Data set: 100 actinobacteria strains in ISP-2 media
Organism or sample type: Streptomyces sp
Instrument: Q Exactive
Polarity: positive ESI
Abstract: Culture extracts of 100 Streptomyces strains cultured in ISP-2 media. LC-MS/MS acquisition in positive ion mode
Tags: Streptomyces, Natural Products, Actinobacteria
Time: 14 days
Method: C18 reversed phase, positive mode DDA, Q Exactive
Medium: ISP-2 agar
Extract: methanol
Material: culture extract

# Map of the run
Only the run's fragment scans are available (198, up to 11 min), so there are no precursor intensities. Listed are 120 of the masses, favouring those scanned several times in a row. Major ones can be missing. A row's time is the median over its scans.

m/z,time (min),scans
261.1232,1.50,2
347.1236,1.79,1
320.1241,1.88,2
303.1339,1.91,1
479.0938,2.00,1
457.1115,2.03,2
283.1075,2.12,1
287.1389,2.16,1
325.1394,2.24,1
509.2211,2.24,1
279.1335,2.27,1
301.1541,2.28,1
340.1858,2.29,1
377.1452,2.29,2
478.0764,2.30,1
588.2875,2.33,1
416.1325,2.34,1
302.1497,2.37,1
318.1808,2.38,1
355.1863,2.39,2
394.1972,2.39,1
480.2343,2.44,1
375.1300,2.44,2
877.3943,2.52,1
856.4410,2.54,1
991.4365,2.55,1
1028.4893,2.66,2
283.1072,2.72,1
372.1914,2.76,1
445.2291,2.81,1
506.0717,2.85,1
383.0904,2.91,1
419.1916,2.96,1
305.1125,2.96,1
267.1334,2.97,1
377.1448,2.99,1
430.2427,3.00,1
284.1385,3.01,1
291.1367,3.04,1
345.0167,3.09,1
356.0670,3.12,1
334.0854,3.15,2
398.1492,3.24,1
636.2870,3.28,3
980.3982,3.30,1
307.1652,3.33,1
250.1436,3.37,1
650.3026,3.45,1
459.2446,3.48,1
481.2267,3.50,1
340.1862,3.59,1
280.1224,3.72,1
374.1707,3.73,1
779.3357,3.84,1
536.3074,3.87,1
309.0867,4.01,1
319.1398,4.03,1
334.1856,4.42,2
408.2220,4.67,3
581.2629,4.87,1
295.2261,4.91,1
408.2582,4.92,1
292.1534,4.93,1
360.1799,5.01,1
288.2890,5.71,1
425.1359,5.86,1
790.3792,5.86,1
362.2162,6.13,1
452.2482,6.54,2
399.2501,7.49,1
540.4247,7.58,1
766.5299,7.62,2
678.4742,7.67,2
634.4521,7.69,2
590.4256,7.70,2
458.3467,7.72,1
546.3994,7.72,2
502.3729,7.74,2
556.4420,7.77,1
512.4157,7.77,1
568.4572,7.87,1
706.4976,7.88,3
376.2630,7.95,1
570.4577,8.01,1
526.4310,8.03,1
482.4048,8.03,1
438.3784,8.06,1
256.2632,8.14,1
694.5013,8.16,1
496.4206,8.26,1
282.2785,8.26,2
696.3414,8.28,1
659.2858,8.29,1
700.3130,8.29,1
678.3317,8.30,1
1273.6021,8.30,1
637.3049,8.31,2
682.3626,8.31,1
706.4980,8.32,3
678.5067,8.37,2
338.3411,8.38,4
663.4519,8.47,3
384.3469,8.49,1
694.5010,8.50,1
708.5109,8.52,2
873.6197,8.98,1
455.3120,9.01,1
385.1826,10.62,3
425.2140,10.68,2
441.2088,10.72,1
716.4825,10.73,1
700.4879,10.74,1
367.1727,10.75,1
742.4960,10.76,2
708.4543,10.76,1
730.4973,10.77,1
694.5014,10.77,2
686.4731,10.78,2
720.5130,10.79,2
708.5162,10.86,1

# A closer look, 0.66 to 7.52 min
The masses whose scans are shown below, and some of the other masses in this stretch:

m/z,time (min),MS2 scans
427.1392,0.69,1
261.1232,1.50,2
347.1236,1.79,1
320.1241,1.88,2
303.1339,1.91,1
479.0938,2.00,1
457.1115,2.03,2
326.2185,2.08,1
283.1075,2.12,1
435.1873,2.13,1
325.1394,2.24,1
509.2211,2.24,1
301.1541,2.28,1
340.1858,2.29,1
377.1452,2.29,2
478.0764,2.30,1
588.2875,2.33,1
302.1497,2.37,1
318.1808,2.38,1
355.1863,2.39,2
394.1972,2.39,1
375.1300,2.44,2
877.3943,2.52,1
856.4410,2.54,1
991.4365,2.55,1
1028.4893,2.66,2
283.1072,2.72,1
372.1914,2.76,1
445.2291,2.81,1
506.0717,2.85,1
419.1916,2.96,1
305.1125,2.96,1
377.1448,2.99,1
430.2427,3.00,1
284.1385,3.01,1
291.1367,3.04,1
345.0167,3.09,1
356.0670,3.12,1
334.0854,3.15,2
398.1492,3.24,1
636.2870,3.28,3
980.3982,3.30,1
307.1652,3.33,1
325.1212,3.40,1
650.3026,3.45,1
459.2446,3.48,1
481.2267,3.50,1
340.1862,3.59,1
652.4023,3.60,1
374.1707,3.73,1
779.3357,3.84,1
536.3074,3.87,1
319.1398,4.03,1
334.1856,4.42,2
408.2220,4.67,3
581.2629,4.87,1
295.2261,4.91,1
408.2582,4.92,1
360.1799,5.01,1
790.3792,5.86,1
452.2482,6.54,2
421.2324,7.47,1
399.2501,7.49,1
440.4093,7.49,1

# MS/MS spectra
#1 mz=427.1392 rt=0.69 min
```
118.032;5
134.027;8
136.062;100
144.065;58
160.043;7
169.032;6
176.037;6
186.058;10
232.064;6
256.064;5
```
Ion C16H23N6O6S+, likely [M+H]+ of C16H22N6O6S; structure open.
Peaks: 118.032 C4H8NOS+ | 134.027 C4H8NO2S+ | 136.062 C5H6N5+ | 144.065 C6H10NO3+ | 160.043 C6H10NO2S+ | 169.032 C8H9O2S+ | 176.037 C6H10NO3S+ | 186.058 C8H12NO2S+ | 232.064 C9H14NO4S+ loss of C7H9N5O2 | 256.064 C11H14NO4S+ loss of C5H9N5O2
Chance of each structure for C16H22N6O6S [M+H]+: CC(=O)NC(CCSCC1OC(n2cnc3c(N)ncnc32)C(O)C1O)C(=O)O (in silico), p=0.21 | none of these, p=0.79

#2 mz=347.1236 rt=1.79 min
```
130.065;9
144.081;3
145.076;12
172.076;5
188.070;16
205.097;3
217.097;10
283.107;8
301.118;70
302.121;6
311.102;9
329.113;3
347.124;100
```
Ion C17H19N2O6+, likely [M+H]+ of C17H18N2O6; structure open.
Peaks: 130.065 C9H8N+ | 144.081 C10H10N+ | 145.076 C9H9N2+ | 172.076 C11H10NO+ loss of C6H9NO5 | 188.070 C11H10NO2+ loss of C6H9NO4 | 205.097 C11H13N2O2+ loss of C6H6O4 | 217.097 C12H13N2O2+ loss of C5H6O4 | 283.107 C16H15N2O3+ loss of CH2O2 + H2O | 301.118 C16H17N2O4+ loss of CH2O2 | 311.102 C17H15N2O4+ loss of 2 H2O | 329.113 C17H17N2O5+ loss of H2O | 347.124 C17H19N2O6+ precursor

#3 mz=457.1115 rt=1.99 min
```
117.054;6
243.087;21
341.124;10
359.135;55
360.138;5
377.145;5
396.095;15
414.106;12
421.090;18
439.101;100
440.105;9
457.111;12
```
Formula C17H21N4O9P, ion [M+H]+. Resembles flavin mononucleotide (Cc1cc2nc3c(O)nc(=O)nc-3n(CC(O)C(O)C(O)COP(=O)(O)O)c2cc1C) but not peak for peak; possibly an isomer.
Peaks: 359.135 C17H19N4O5+ loss of H3PO4 | 396.095 C16H19N3O7P+ loss of CH3NO2 | 421.090 C17H18N4O7P+ loss of 2 H2O | 439.101 C17H20N4O8P+ loss of H2O | 457.111 C17H22N4O9P+ precursor

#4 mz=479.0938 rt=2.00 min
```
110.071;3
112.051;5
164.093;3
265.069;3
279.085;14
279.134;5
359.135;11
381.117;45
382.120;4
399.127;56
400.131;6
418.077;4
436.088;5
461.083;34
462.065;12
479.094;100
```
Elutes with scan 3, and together they fit one molecule, C17H21N4O9P, as [M+H]+ there and [M+Na]+ here. The ion is then C17H21N4NaO9P+.
Peaks: 110.071 C5H8N3+ | 112.051 C4H6N3O+ | 381.117 C17H18N4NaO5+ loss of H3PO4 | 399.127 C17H20N4NaO6+ loss of HPO3 | 418.077 C16H18N3NaO7P+ loss of CH3NO2 | 436.088 C16H20N3NaO8P+ loss of HNCO | 461.083 C17H19N4NaO8P+ loss of H2O | 462.065 C17H18N3NaO9P+ loss of NH3 | 479.094 C17H21N4NaO9P+ precursor
Chance of each structure for C17H21N4O9P [M+Na]+: flavin mononucleotide, Cc1cc2nc3c(O)nc(=O)nc-3n(CC(O)C(O)C(O)COP(=O)(O)O)c2cc1C, p=0.21 | Cc1ccc2c(nc3c(=O)[nH]c(=O)nc-3n2CC(O)C(O)C(O)COP(=O)(O)O)c1C, p=0.03 | none of these, p=0.76

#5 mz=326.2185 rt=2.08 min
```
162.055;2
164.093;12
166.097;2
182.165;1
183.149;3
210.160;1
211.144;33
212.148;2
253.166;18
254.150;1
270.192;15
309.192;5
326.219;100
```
Neutral losses: NH3 to 309.192. Candidate ion formulas, none certain: C15H28N5O3+ 0.88. If right, neutral C15H27N5O3, [M+H]+. Under C15H28N5O3+: fragments: 309.192 C15H25N4O3+, 270.192 C12H24N5O2+, 254.150 C12H20N3O3+, 253.166 C12H21N4O2+, 211.144 C11H19N2O2+, 210.160 C11H20N3O+, 183.149 C10H19N2O+, 182.165 C10H20N3+, 164.093 C7H10N5+, 162.055 C9H8NO2+. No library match.

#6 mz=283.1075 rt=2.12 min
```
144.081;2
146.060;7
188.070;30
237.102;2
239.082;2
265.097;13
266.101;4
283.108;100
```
Ion C16H15N2O3+, likely [M+H]+ of C16H14N2O3; structure open.
Peaks: 144.081 C10H10N+ loss of C6H5NO3 | 146.060 C9H8NO+ loss of C7H7NO2 | 188.070 C11H10NO2+ loss of C5H5NO | 237.102 C15H13N2O+ loss of CH2O2 | 239.082 C14H11N2O2+ loss of C2H4O | 265.097 C16H13N2O2+ loss of H2O | 283.108 C16H15N2O3+ precursor

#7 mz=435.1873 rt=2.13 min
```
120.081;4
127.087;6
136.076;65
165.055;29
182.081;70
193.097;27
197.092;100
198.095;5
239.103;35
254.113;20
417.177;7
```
Ion C20H27N4O7+, likely [M+H]+ of C20H26N4O7; structure open.
Peaks: 120.081 C8H10N+ | 127.087 C6H11N2O+ | 136.076 C8H10NO+ | 165.055 C9H9O3+ | 182.081 C9H12NO3+ | 193.097 C10H13N2O2+ | 197.092 C9H13N2O3+ | 239.103 C11H15N2O4+ loss of C9H12N2O3 | 254.113 C11H16N3O4+ loss of C9H11NO3 | 417.177 C20H25N4O6+ loss of H2O

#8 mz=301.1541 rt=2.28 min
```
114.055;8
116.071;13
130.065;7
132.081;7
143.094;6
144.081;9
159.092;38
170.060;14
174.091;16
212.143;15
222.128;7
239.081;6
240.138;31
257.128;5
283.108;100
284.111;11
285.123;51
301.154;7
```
By mass alone: 159.092 C10H11N2+, 144.081 C10H10N+, 132.081 C9H10N+, 130.065 C9H8N+, 116.071 C5H10NO2+, 114.055 C5H8NO2+. Formula: undetermined. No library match.

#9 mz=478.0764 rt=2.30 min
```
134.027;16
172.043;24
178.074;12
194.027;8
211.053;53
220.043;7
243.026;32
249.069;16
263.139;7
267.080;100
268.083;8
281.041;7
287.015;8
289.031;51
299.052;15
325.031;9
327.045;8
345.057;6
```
Ion formula probably C20H21ClN5O3S2+.
Peaks: 134.027 C4H8NO2S+ | 178.074 C6H13ClN3O+ | 263.139 C14H19N2O3+ | 325.031 C16H10ClN4S+ loss of C4H11NO3S | 345.057 C16H14ClN4OS+ loss of C4H7NO2S

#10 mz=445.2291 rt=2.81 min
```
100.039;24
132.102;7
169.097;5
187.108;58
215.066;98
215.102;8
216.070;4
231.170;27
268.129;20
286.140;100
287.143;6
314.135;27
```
Ion C19H33N4O8+, likely [M+H]+ of C19H32N4O8; structure open.
Peaks: 100.039 C4H6NO2+ | 132.102 C6H14NO2+ | 169.097 C8H13N2O2+ | 187.108 C8H15N2O3+ | 215.066 C8H11N2O5+ | 215.102 C9H15N2O4+ | 231.170 C11H23N2O3+ | 268.129 C12H18N3O4+ loss of C7H15NO4 | 286.140 C12H20N3O5+ loss of C7H13NO3 | 314.135 C13H20N3O6+ loss of C6H13NO2

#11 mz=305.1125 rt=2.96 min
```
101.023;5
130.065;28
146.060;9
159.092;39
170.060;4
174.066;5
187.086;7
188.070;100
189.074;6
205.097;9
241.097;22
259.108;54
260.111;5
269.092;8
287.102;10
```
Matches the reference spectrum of 2-(3-carboxypropanoylamino)-3-indol-3-ylpropanoic acid. Formula C15H16N2O5, ion [M+H]+, structure O=C(O)C(Cc1c[nH]c2ccccc12)NC(=O)CCC(=O)O.
Peaks: 101.023 C4H5O3+ (piece *C(=O)CCC(=O)O) | 130.065 C9H8N+ indolylmethyl (quinolinium) | 146.060 C9H8NO+ loss of C6H9NO4 | 159.092 C10H11N2+ tryptophan immonium | 170.060 C11H8NO+ loss of C4H9NO4 | 187.086 C11H11N2O+ loss of C4H6O4 | 188.070 C11H10NO2+ (piece *C(Cc1c[nH]c2ccccc12)C(=O)O) | 205.097 C11H13N2O2+ (piece *NC(Cc1c[nH]c2ccccc12)C(=O)O) | 241.097 C14H13N2O2+ loss of CH2O2 + H2O | 259.108 C14H15N2O3+ loss of CH2O2 | 269.092 C15H13N2O3+ loss of 2 H2O | 287.102 C15H15N2O4+ loss of H2O

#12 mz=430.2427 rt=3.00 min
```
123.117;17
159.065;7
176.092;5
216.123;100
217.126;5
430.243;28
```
Likely COC(=O)CCC(=O)OCCN1C(C)(C)CC(OC(=O)CCC(=O)OC)CC1(C)C (C21H35NO8, [M+H]+).
Peaks: 123.117 C9H15+ | 159.065 C7H11O4+ (piece *CCOC(=O)CCC(=O)OC) | 176.092 C7H14NO4+ | 216.123 C10H18NO4+ | 430.243 C21H36NO8+ precursor
Chance of each structure for C21H35NO8 [M+H]+: COC(=O)CCC(=O)OCCN1C(C)(C)CC(OC(=O)CCC(=O)OC)CC1(C)C, p=0.77 | none of these, p=0.23

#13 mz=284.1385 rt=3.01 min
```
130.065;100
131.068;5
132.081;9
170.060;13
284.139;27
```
Neutral formula C16H17N3O2 ([M+H]+); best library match cyclo(L-Trp-L-Pro), SMILES C1(Cc2c[nH]c3ccccc23)NC(=O)C2CCCN2C1=O.
Peaks: 130.065 C9H8N+ indolylmethyl (quinolinium) | 132.081 C9H10N+ (piece *Cc1c[nH]c2ccccc12) | 170.060 C11H8NO+ loss of C5H10N2O | 284.139 C16H18N3O2+ precursor

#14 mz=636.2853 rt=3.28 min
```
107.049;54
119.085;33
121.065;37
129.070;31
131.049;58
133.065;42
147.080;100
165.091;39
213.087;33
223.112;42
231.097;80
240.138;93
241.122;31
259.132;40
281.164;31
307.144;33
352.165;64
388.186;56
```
By mass alone: 129.070 C10H9+, 121.065 C8H9O+, 119.085 C9H11+. Formula: undetermined. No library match.

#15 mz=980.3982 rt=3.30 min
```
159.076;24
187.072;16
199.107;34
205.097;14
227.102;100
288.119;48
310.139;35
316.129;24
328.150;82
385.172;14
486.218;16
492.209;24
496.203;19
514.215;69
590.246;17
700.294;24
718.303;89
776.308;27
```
By mass alone: 159.076 C6H11N2O3+. Formula: undetermined. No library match.

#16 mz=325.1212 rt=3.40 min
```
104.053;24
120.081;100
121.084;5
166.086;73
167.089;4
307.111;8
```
[M+H]+ of C15H20N2O4S; probably N-formylmethionylphenylalanine, CSCCC(NC=O)C(=O)NC(Cc1ccccc1)C(=O)O or a near isomer.
Peaks: 104.053 C4H10NS+ | 120.081 C8H10N+ | 166.086 C9H12NO2+ loss of C6H9NO2S | 307.111 C15H19N2O3S+ loss of H2O

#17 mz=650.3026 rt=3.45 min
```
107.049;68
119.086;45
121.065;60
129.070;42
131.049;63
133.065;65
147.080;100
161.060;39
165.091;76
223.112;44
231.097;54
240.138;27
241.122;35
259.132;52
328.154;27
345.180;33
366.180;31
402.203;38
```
By mass alone: 129.070 C10H9+, 119.086 C9H11+. Formula: undetermined. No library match.

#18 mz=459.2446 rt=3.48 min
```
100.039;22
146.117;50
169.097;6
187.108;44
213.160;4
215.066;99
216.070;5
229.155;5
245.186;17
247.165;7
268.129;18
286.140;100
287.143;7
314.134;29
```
Ion formula probably C20H35N4O8+.
Peaks: 100.039 C4H6NO2+ | 146.117 C7H16NO2+ | 169.097 C8H13N2O2+ | 187.108 C8H15N2O3+ | 213.160 C11H21N2O2+ | 215.066 C8H11N2O5+ | 229.155 C11H21N2O3+ | 245.186 C12H25N2O3+ | 247.165 C11H23N2O4+ | 268.129 C12H18N3O4+ loss of C8H17NO4 | 286.140 C12H20N3O5+ loss of C8H15NO3 | 314.134 C13H20N3O6+ loss of C7H15NO2

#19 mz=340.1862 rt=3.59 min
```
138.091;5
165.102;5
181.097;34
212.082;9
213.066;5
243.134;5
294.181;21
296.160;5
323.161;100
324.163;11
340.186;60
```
Ion C16H26N3O5+, likely [M+H]+ of C16H25N3O5; structure open.
Peaks: 138.091 C8H12NO+ | 165.102 C9H13N2O+ loss of C7H13NO4 | 181.097 C9H13N2O2+ loss of C7H13NO3 | 243.134 C11H19N2O4+ loss of C5H7NO | 294.181 C15H24N3O3+ loss of CH2O2 | 296.160 C14H22N3O4+ loss of C2H4O | 323.161 C16H23N2O5+ loss of NH3 | 340.186 C16H26N3O5+ precursor

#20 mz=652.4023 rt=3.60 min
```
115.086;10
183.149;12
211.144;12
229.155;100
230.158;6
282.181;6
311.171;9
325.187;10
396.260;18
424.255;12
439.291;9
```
Ion formula probably C31H54N7O8+.
Peaks: 115.086 C5H11N2O+ | 183.149 C10H19N2O+ | 211.144 C11H19N2O2+ | 229.155 C11H21N2O3+ | 282.181 C14H24N3O3+ | 424.255 C20H34N5O5+ | 439.291 C22H39N4O5+

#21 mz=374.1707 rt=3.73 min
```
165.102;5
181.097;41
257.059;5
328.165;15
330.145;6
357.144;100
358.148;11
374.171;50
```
Ion formula C19H24N3O5+; adduct and structure open.
Peaks: 165.102 C9H13N2O+ | 181.097 C9H13N2O2+ loss of C10H11NO3 | 328.165 C18H22N3O3+ loss of CH2O2 | 330.145 C17H20N3O4+ loss of C2H4O | 357.144 C19H21N2O5+ loss of NH3 | 374.171 C19H24N3O5+ precursor

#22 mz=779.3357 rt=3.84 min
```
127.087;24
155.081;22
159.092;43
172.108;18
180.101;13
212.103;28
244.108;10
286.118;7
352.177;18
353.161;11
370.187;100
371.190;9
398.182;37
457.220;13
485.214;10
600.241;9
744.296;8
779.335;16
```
By mass alone: 172.108 C7H14N3O2+, 159.092 C10H11N2+. Formula: undetermined. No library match.

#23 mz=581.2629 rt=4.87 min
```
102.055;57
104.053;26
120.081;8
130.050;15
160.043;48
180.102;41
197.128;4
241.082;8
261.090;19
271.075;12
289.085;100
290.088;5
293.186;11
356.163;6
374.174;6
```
Ion C27H41N4O8S+, likely [M+H]+ of C27H40N4O8S; structure open. A better scan would help confirm this.
Peaks: 102.055 C4H8NO2+ | 104.053 C4H10NS+ | 120.081 C8H10N+ | 130.050 C5H8NO3+ | 160.043 C6H10NO2S+ | 180.102 C10H14NO2+ | 197.128 C10H17N2O2+ | 241.082 C10H13N2O5+ | 293.186 C16H25N2O3+
Chance of each structure for C27H40N4O8S [M+H]+: CCC(C)C1N=C(O)C(Cc2ccccc2)N=C(O)C(C(CS(=O)(=O)O)C(C)=O)N=C(O)C(C(C)CC)N=C1O, p=0.24 | none of these, p=0.76

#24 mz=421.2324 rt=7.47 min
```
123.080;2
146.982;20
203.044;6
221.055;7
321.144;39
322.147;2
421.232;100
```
Ion C18H39NaO7P+, likely [M+Na]+ of C18H39O7P; structure open.
Peaks: 123.080 C8H11O+ | 146.982 C2H5NaO4P+ | 203.044 C6H13NaO4P+ | 221.055 C6H15NaO5P+ | 321.144 C12H27NaO6P+ loss of C6H12O | 421.232 C18H39NaO7P+ precursor
Chance of each structure for C18H39O7P [M+Na]+: Tri(butoxyethyl)phosphate, CCCCOCCOP(=O)(OCCOCCCC)OCCOCCCC, p=0.17 | none of these, p=0.83

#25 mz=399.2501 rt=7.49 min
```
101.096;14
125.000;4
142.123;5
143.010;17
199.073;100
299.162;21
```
Elutes with scan 24, and together they fit one molecule, C18H39O7P, as [M+Na]+ there and [M+H]+ here. [M+H]+ of Tri(butoxyethyl)phosphate (C18H39O7P); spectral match. CCCCOCCOP(=O)(OCCOCCCC)OCCOCCCC.
Peaks: 125.000 C2H6O4P+ | 143.010 C2H8O5P+ | 199.073 C6H16O5P+ | 299.162 C12H28O6P+ (piece *OP(=O)(OCCOCCCC)OCCOCCCC)

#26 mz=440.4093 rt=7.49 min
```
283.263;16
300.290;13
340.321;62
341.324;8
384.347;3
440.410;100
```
Ion C27H54NO3+, likely [M+H]+ of C27H53NO3; structure open.
Peaks: 283.263 C18H35O2+ loss of C9H19NO | 300.290 C18H38NO2+ loss of C9H16O | 340.321 C21H42NO2+ loss of C6H12O | 384.347 C23H46NO3+ loss of C4H8 | 440.410 C27H54NO3+ precursor
Chance of each structure for C27H53NO3 [M+H]+: CCCCCCCCCCCCCCCC(=O)OCCN1C(C)(C)CC(O)CC1(C)C (in silico), p=0.21 | none of these, p=0.79

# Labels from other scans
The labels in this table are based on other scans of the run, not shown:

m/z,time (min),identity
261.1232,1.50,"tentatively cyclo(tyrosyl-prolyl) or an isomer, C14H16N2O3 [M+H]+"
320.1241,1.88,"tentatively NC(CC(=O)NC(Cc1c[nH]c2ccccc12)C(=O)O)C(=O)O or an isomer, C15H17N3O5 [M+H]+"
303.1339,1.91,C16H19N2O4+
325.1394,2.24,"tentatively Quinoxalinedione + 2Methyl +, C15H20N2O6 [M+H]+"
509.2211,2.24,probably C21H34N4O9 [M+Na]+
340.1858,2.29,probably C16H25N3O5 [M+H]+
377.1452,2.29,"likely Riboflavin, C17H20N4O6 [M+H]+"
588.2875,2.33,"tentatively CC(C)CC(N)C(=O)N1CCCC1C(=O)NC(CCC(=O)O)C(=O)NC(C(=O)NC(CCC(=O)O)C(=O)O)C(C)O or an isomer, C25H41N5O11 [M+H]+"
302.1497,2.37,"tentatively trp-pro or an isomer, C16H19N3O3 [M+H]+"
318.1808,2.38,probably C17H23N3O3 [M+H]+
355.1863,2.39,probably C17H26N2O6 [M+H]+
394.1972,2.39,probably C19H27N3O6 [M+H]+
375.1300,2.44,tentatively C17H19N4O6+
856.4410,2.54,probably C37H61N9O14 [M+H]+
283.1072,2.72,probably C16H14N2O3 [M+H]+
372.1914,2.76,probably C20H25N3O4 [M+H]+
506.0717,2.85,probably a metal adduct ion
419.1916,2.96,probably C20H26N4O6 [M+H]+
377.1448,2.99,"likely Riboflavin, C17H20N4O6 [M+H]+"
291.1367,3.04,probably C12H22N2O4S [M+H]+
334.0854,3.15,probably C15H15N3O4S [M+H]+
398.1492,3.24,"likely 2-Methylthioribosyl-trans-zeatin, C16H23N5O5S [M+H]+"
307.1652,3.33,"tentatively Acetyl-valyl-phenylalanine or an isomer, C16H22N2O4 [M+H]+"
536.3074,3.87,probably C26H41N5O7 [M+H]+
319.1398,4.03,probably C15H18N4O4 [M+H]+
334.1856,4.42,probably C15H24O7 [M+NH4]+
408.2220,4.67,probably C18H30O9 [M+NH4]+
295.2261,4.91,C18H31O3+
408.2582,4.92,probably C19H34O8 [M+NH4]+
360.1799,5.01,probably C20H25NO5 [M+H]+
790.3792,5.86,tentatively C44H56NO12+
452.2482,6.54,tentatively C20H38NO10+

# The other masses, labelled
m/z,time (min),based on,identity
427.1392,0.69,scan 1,probably C16H22N6O6S [M+H]+
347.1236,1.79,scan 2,probably C17H18N2O6 [M+H]+
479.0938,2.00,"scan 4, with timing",probably [M+Na]+ of the molecule that gives 457.1115 (tentatively flavin mononucleotide or an isomer)
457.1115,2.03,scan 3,"tentatively flavin mononucleotide or an isomer, C17H21N4O9P [M+H]+"
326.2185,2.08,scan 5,no label
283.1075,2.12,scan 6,probably C16H14N2O3 [M+H]+
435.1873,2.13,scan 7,probably C20H26N4O7 [M+H]+
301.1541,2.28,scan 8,no label
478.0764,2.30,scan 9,tentatively C20H21ClN5O3S2+
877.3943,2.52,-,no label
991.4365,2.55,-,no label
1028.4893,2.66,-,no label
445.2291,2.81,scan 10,probably C19H32N4O8 [M+H]+
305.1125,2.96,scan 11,"putatively 2-(3-carboxypropanoylamino)-3-indol-3-ylpropanoic acid, C15H16N2O5 [M+H]+"
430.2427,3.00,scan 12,"likely COC(=O)CCC(=O)OCCN1C(C)(C)CC(OC(=O)CCC(=O)OC)CC1(C)C, C21H35NO8 [M+H]+, usually a lab contaminant"
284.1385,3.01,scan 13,"putatively cyclo(L-Trp-L-Pro), C16H17N3O2 [M+H]+"
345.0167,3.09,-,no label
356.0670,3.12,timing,probably [M+Na]+ of the molecule that gives 334.0854 (C15H15N3O4S)
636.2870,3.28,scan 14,no label
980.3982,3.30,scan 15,no label
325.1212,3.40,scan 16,"likely N-formylmethionylphenylalanine or an isomer, C15H20N2O4S [M+H]+"
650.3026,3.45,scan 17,no label
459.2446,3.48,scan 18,tentatively C20H35N4O8+
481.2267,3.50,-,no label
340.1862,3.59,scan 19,probably C16H25N3O5 [M+H]+
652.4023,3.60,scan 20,tentatively C31H54N7O8+
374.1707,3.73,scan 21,C19H24N3O5+
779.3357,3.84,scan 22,no label
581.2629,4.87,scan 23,probably C27H40N4O8S [M+H]+
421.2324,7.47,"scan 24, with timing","probably [M+Na]+ of the molecule that gives 399.2501 (putatively Tri(butoxyethyl)phosphate), usually a lab contaminant"
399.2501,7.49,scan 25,"putatively Tri(butoxyethyl)phosphate, C18H39O7P [M+H]+, usually a lab contaminant"
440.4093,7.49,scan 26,probably C27H53NO3 [M+H]+

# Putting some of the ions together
- At 2.03 min, 2 masses probably come from one molecule, tentatively flavin mononucleotide or an isomer (C17H21N4O9P): 457.1115 [M+H]+ and 479.0938 [M+Na]+.
- At 3.15 min, 2 masses probably come from one molecule, C15H15N3O4S: 334.0854 [M+H]+ and 356.0670 [M+Na]+.
- At 7.49 min, 2 masses probably come from one molecule, putatively Tri(butoxyethyl)phosphate (C18H39O7P), usually a lab contaminant: 399.2501 [M+H]+ and 421.2324 [M+Na]+.